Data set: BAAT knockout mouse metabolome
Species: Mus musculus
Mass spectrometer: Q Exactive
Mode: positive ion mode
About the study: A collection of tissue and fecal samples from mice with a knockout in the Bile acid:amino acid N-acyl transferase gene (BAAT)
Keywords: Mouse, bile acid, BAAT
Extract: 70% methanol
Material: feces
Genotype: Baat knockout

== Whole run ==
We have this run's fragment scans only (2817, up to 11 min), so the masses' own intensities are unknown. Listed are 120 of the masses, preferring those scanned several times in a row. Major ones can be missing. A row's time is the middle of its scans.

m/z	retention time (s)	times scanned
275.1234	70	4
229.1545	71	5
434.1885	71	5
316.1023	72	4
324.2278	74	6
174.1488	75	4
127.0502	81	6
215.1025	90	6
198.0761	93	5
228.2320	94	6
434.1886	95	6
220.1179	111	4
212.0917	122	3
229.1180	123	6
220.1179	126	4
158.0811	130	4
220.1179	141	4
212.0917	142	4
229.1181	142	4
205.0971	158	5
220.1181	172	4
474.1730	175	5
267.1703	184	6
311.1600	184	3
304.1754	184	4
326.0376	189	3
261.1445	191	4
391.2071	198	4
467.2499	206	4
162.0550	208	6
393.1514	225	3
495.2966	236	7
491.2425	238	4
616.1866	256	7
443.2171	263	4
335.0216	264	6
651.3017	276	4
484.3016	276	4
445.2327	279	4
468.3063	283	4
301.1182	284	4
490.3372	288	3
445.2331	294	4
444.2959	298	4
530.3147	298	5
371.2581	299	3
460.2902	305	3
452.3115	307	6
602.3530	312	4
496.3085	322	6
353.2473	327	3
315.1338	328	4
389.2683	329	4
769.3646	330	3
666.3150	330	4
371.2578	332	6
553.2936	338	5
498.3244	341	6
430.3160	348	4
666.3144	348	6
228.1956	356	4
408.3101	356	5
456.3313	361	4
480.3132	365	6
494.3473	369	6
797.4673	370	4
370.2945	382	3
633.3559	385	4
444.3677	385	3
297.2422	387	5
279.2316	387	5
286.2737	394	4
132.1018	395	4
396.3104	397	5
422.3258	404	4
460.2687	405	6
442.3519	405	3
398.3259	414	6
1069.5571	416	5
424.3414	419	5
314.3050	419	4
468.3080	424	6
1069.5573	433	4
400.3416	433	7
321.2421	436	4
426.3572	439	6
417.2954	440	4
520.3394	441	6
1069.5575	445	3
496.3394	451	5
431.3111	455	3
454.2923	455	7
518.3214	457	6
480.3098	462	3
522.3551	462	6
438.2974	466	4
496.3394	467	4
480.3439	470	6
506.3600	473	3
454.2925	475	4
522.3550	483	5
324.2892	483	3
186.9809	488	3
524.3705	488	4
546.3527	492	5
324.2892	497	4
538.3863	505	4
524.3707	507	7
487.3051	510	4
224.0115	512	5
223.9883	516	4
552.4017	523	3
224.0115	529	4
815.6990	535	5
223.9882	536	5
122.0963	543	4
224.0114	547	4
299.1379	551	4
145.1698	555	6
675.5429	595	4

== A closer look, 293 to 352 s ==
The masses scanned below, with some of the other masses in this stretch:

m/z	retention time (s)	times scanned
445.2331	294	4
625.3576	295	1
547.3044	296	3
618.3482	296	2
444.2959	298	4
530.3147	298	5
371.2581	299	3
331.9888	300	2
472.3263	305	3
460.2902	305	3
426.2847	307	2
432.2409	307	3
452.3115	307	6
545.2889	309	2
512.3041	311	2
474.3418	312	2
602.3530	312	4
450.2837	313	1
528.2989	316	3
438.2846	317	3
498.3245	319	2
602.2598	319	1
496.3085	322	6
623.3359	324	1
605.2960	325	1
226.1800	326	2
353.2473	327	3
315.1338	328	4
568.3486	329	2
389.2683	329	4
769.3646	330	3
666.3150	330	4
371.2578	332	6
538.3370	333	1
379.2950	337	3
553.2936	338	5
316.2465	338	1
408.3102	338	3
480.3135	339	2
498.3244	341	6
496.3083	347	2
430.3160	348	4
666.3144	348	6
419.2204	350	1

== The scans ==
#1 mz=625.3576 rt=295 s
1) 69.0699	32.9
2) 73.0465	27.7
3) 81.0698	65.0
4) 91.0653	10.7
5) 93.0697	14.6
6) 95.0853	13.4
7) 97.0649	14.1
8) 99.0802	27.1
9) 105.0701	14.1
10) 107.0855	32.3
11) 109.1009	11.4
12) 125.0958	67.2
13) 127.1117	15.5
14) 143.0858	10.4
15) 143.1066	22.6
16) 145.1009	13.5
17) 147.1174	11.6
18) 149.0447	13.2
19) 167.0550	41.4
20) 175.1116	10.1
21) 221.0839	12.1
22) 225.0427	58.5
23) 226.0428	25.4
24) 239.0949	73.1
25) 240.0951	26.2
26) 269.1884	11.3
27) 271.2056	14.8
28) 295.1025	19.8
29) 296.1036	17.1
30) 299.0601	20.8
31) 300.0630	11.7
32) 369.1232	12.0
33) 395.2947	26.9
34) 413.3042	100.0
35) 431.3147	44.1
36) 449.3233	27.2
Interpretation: Assigned ions: 413.3042 C27H41O3+, 125.0958 C8H13O+. Ion formula C33H53O11+; adduct and structure open.

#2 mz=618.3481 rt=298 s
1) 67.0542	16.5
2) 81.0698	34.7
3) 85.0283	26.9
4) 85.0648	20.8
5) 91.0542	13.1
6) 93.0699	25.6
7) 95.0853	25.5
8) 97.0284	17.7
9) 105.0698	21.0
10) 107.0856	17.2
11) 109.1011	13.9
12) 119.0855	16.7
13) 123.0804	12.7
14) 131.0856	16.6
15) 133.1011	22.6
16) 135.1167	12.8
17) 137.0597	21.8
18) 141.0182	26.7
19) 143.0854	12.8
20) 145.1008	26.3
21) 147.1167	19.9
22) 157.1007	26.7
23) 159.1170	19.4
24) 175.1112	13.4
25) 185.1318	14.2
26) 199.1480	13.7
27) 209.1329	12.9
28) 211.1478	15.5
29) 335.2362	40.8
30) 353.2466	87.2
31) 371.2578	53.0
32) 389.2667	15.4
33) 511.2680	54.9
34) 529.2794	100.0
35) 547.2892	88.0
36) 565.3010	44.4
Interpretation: Assigned product ions: 565.3010 C30H45O10+, 547.2892 C30H43O9+, 529.2794 C30H41O8+. Ion C30H52NO12+, likely [M+NH4]+ of C30H48O12; structure open. Likely class: Steroids and steroid derivatives.

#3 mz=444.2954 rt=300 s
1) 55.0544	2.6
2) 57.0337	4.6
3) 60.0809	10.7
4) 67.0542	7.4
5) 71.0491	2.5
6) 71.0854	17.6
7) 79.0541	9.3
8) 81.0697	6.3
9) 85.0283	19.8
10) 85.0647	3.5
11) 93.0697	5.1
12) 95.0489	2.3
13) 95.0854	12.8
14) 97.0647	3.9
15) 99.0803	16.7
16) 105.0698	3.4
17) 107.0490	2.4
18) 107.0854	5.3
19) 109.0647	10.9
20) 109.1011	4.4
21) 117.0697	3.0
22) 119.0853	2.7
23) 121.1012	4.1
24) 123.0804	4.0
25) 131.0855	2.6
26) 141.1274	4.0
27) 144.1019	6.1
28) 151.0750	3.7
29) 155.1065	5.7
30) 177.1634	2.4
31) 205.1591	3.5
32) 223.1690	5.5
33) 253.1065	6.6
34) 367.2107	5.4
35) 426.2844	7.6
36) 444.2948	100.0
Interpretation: Assigned product ions: 109.0647 C7H9O+, 99.0803 C6H11O+, 95.0854 C7H11+, 85.0283 C4H5O2+, 71.0854 C5H11+, 60.0809 C3H10N+. Ion C23H42NO7+, likely [M+H]+ of C23H41NO7; structure open.

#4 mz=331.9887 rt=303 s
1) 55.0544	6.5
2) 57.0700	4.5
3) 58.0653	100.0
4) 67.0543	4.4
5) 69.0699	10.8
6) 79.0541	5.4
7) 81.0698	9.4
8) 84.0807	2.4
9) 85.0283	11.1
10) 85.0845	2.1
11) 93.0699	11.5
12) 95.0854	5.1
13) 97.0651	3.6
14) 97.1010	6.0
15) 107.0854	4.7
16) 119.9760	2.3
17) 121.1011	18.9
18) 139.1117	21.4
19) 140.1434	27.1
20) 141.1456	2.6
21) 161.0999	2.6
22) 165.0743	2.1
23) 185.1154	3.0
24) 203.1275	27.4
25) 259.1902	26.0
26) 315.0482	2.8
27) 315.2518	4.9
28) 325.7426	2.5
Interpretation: Low-mass fragments fit 121.1011 C9H13+, 93.0699 C7H9+, 85.0283 C4H5O2+, 69.0699 C5H9+, 58.0653 C3H8N+.

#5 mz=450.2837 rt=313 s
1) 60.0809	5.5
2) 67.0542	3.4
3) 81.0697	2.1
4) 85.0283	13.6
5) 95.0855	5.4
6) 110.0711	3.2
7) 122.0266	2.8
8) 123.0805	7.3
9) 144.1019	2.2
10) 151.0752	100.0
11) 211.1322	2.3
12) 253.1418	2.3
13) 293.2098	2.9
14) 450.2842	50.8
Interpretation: Best ion formula, uncertain: C25H40NO6+.

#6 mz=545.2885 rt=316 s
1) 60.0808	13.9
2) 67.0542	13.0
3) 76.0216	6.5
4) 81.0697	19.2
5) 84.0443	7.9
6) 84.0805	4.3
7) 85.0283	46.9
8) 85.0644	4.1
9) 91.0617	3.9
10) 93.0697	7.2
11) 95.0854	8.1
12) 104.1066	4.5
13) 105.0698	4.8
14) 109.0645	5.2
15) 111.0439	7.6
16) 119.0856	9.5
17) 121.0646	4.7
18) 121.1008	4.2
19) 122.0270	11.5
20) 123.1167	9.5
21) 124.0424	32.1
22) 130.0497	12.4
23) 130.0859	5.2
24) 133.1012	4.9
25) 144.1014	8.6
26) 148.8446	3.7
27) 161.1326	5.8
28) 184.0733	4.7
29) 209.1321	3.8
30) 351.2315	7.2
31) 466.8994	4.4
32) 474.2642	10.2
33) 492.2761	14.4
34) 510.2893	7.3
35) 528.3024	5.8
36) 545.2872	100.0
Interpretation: Best ion formula, uncertain: C26H45N2O8S+. Another ion of the same compound would help confirm this.

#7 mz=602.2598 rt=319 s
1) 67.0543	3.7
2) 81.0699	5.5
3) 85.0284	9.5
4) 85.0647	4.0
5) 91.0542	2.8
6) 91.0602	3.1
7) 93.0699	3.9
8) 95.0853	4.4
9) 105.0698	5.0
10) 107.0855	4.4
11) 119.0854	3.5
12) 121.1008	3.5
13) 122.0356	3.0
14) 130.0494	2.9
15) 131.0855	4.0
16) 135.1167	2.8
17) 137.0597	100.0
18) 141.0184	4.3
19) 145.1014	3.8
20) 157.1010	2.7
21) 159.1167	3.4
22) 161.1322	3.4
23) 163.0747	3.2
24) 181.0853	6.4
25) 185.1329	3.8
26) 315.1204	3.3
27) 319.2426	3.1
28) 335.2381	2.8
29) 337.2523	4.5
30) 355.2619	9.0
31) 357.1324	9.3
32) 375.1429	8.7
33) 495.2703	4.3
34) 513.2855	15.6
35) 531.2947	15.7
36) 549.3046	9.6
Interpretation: Low-mass fragments fit 137.0597 C8H9O2+, 85.0284 C4H5O2+, 81.0699 C6H9+.

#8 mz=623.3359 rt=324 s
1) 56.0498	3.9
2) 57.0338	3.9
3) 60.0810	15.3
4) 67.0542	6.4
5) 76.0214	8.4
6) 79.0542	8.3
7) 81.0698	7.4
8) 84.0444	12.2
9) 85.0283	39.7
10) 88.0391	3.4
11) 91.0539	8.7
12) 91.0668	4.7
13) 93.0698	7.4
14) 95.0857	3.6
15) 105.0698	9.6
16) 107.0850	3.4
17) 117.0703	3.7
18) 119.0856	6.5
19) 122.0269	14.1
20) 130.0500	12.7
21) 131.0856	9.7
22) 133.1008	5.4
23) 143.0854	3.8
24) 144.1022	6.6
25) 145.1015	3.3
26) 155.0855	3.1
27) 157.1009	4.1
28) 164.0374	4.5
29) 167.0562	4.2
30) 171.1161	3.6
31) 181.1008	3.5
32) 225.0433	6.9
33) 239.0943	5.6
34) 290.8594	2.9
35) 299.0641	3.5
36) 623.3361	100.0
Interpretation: Low-mass fragments fit 131.0856 C10H11+, 130.0500 C5H8NO3+, 85.0283 C4H5O2+, 84.0444 C4H6NO+, 60.0810 C3H10N+. Candidate ion formulas, none certain: C32H51N2O8S+ 0.45.

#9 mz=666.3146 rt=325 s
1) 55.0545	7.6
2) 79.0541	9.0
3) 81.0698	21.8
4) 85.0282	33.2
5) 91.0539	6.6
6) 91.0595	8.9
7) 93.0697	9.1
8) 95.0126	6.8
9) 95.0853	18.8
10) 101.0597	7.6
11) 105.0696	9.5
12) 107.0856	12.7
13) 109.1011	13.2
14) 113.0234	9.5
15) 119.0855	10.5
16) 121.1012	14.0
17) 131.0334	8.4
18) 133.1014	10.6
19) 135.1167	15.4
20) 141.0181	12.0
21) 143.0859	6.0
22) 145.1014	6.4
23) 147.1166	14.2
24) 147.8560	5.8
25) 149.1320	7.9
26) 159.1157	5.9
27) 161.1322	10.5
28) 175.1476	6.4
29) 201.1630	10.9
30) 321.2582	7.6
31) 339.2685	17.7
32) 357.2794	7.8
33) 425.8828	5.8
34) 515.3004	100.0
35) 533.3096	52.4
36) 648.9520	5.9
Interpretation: Ion C30H52NO13S+, likely [M+NH4]+ of C30H48O13S; structure open. Likely class: Steroids and steroid derivatives.

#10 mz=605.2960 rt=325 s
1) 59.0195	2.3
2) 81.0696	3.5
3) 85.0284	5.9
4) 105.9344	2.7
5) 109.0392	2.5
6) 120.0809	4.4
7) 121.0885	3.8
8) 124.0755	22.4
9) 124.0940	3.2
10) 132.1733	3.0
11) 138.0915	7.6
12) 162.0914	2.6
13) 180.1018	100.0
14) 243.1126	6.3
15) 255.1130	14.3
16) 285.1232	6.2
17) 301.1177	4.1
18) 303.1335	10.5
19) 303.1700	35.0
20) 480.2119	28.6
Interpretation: Ion C33H41N4O7+, likely [M+H]+ of C33H40N4O7; structure open. Likely class: Tetrapyrroles and derivatives.

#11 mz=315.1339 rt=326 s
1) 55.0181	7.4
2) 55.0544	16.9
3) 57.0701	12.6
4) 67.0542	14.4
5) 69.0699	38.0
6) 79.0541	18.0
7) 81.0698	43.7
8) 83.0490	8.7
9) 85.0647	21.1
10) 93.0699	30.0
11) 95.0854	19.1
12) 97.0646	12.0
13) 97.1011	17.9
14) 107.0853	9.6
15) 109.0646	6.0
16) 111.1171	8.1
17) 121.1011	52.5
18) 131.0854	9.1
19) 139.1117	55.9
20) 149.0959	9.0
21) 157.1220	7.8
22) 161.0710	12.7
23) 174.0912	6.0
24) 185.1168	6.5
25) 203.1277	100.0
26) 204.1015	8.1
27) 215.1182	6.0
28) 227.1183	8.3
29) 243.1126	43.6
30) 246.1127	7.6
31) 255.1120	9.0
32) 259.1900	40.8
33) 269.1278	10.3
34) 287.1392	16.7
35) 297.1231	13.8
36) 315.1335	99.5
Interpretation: Mass differences fit H2O to 297.1231, CO to 287.1392, CH2O2 to 269.1278. Best ion formula, uncertain: C17H19N2O4+. A better scan would help confirm this.

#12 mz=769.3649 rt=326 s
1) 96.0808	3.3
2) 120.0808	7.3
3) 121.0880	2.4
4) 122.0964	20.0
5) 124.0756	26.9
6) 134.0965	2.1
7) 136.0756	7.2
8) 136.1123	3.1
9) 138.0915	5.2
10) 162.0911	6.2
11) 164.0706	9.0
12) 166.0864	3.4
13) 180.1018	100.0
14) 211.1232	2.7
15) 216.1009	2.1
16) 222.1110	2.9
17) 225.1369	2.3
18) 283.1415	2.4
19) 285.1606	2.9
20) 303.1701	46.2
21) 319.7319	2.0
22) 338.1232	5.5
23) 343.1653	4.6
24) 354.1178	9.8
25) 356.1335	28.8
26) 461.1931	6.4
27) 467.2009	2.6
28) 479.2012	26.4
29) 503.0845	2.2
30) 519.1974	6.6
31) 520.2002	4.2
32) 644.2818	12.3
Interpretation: Assigned product ions: 356.1335 C16H22NO8+, 303.1701 C17H23N2O3+, 180.1018 C10H14NO2+, 124.0756 C7H10NO+. Ion C39H53N4O12+, likely [M+H]+ of C39H52N4O12; structure open. Likely class: Tetrapyrroles and derivatives.

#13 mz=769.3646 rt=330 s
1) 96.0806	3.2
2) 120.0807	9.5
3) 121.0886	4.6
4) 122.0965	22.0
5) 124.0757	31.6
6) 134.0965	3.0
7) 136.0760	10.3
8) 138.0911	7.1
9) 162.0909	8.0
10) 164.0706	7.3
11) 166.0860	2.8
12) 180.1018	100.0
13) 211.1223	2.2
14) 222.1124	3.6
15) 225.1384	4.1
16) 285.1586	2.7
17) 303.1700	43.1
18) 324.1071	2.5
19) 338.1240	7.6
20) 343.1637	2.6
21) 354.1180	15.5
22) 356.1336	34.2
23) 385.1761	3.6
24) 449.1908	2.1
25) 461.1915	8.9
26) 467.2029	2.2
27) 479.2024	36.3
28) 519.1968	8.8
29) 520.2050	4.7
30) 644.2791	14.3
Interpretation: Ion C39H53N4O12+, likely [M+H]+ of C39H52N4O12; structure open.

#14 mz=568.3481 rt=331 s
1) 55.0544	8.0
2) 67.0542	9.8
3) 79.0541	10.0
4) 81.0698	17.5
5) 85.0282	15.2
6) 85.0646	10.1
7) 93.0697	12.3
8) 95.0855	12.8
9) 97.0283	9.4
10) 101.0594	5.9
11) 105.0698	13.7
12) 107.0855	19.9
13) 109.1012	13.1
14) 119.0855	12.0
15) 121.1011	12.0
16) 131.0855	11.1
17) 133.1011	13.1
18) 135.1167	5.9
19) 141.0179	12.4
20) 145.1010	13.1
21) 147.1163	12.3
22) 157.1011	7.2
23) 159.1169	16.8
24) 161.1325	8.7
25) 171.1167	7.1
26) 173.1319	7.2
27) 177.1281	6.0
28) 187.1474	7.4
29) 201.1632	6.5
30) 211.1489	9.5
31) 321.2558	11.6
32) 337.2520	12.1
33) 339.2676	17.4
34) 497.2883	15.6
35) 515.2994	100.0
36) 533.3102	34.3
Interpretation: Mass differences fit H2O + NH3 to 533.3102. Best ion formula, uncertain: C30H50NO9+. Another ion of the same compound would help confirm this.

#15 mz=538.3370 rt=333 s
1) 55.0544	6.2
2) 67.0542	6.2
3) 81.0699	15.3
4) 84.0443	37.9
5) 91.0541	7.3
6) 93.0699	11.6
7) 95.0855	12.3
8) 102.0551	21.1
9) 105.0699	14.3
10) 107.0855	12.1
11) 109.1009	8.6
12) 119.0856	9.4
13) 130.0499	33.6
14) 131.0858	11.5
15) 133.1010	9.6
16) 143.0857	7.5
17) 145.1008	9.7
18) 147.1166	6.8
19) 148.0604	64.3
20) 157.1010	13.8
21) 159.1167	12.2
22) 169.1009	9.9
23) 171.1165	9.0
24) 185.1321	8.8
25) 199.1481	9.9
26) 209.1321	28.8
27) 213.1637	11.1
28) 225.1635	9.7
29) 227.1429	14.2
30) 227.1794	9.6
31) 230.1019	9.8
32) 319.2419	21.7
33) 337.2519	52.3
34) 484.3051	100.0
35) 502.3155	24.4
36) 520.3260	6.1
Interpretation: Neutral formula C29H47NO8 ([M+H]+); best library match Glu-CA, SMILES C12C(O)CC3CC(O)CCC3(C)C1CC(O)C1(C)C(C(C)CCC(=O)NC(CCC(=O)O)C(=O)O)CCC21. The isomer Glu-aMCA (CC(CCC(=O)NC(CCC(=O)O)C(=O)O)C1CCC2C3C(O)C(O)C4CC(O)CCC4(C)C3CCC12C) fits about as well.

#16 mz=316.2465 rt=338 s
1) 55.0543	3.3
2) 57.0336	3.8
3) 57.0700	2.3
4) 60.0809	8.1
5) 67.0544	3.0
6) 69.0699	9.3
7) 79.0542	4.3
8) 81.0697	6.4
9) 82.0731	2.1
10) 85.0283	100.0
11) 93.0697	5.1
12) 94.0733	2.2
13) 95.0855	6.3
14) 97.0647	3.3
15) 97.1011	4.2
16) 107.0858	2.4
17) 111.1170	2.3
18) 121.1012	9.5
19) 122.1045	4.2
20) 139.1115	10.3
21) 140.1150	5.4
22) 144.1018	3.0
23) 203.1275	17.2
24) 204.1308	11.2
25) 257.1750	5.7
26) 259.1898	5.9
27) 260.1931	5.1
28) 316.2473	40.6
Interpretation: Low-mass fragments fit 139.1115 C9H15O+, 85.0283 C4H5O2+, 81.0697 C6H9+, 69.0699 C5H9+, 60.0809 C3H10N+.

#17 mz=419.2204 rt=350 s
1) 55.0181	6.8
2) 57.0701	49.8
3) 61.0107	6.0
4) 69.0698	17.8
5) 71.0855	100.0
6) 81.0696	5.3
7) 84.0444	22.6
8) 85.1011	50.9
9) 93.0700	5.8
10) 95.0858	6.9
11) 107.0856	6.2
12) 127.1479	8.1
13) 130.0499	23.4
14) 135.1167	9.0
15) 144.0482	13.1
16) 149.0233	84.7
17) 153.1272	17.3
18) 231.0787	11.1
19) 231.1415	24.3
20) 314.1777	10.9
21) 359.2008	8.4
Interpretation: Low-mass fragments fit 130.0499 C5H8NO3+, 85.1011 C6H13+, 84.0444 C4H6NO+, 71.0855 C5H11+, 57.0701 C4H9+. Candidate ion formulas, none certain: C19H35N2O6S+ 0.57. If right, neutral C19H34N2O6S, [M+H]+.

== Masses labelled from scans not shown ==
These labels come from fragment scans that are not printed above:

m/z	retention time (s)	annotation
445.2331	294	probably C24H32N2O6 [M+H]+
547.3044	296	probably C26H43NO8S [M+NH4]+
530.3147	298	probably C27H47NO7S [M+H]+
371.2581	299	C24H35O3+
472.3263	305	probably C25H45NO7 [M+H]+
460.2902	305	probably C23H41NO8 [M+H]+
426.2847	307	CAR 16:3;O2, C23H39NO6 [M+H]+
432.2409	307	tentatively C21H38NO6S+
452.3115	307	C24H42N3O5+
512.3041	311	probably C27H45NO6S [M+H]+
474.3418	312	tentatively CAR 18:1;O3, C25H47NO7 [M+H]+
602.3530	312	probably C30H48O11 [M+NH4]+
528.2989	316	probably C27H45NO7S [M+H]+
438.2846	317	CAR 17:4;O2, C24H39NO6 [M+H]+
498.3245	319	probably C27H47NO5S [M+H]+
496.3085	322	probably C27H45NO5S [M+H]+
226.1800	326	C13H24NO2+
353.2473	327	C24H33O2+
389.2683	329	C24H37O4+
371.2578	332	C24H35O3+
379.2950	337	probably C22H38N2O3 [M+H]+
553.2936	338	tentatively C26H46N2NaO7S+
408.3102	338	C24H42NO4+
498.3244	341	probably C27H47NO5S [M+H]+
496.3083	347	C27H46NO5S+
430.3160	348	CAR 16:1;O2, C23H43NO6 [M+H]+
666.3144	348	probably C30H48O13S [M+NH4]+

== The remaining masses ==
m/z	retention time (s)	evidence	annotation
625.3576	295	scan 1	C33H53O11+
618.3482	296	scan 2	probably C30H48O12 [M+NH4]+
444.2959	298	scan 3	probably C23H41NO7 [M+H]+
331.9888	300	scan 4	unknown
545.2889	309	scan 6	tentatively C26H45N2O8S+
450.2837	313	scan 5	tentatively C25H40NO6+
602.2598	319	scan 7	unknown
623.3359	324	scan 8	unknown
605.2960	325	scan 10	probably C33H40N4O7 [M+H]+
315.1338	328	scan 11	tentatively C17H19N2O4+
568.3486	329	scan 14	tentatively C30H50NO9+
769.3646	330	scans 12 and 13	probably C39H52N4O12 [M+H]+
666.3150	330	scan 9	probably C30H48O13S [M+NH4]+
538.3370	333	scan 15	putatively Glu-CA or an isomer, C29H47NO8 [M+H]+
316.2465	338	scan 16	unknown
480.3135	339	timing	probably [M+H-H2O]+ of the molecule that gives 498.3244 (C27H47NO5S)
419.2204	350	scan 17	unknown

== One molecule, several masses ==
- At 341 s, 2 masses probably come from one molecule, C27H47NO5S: 498.3244 [M+H]+ and 480.3135 [M+H-H2O]+.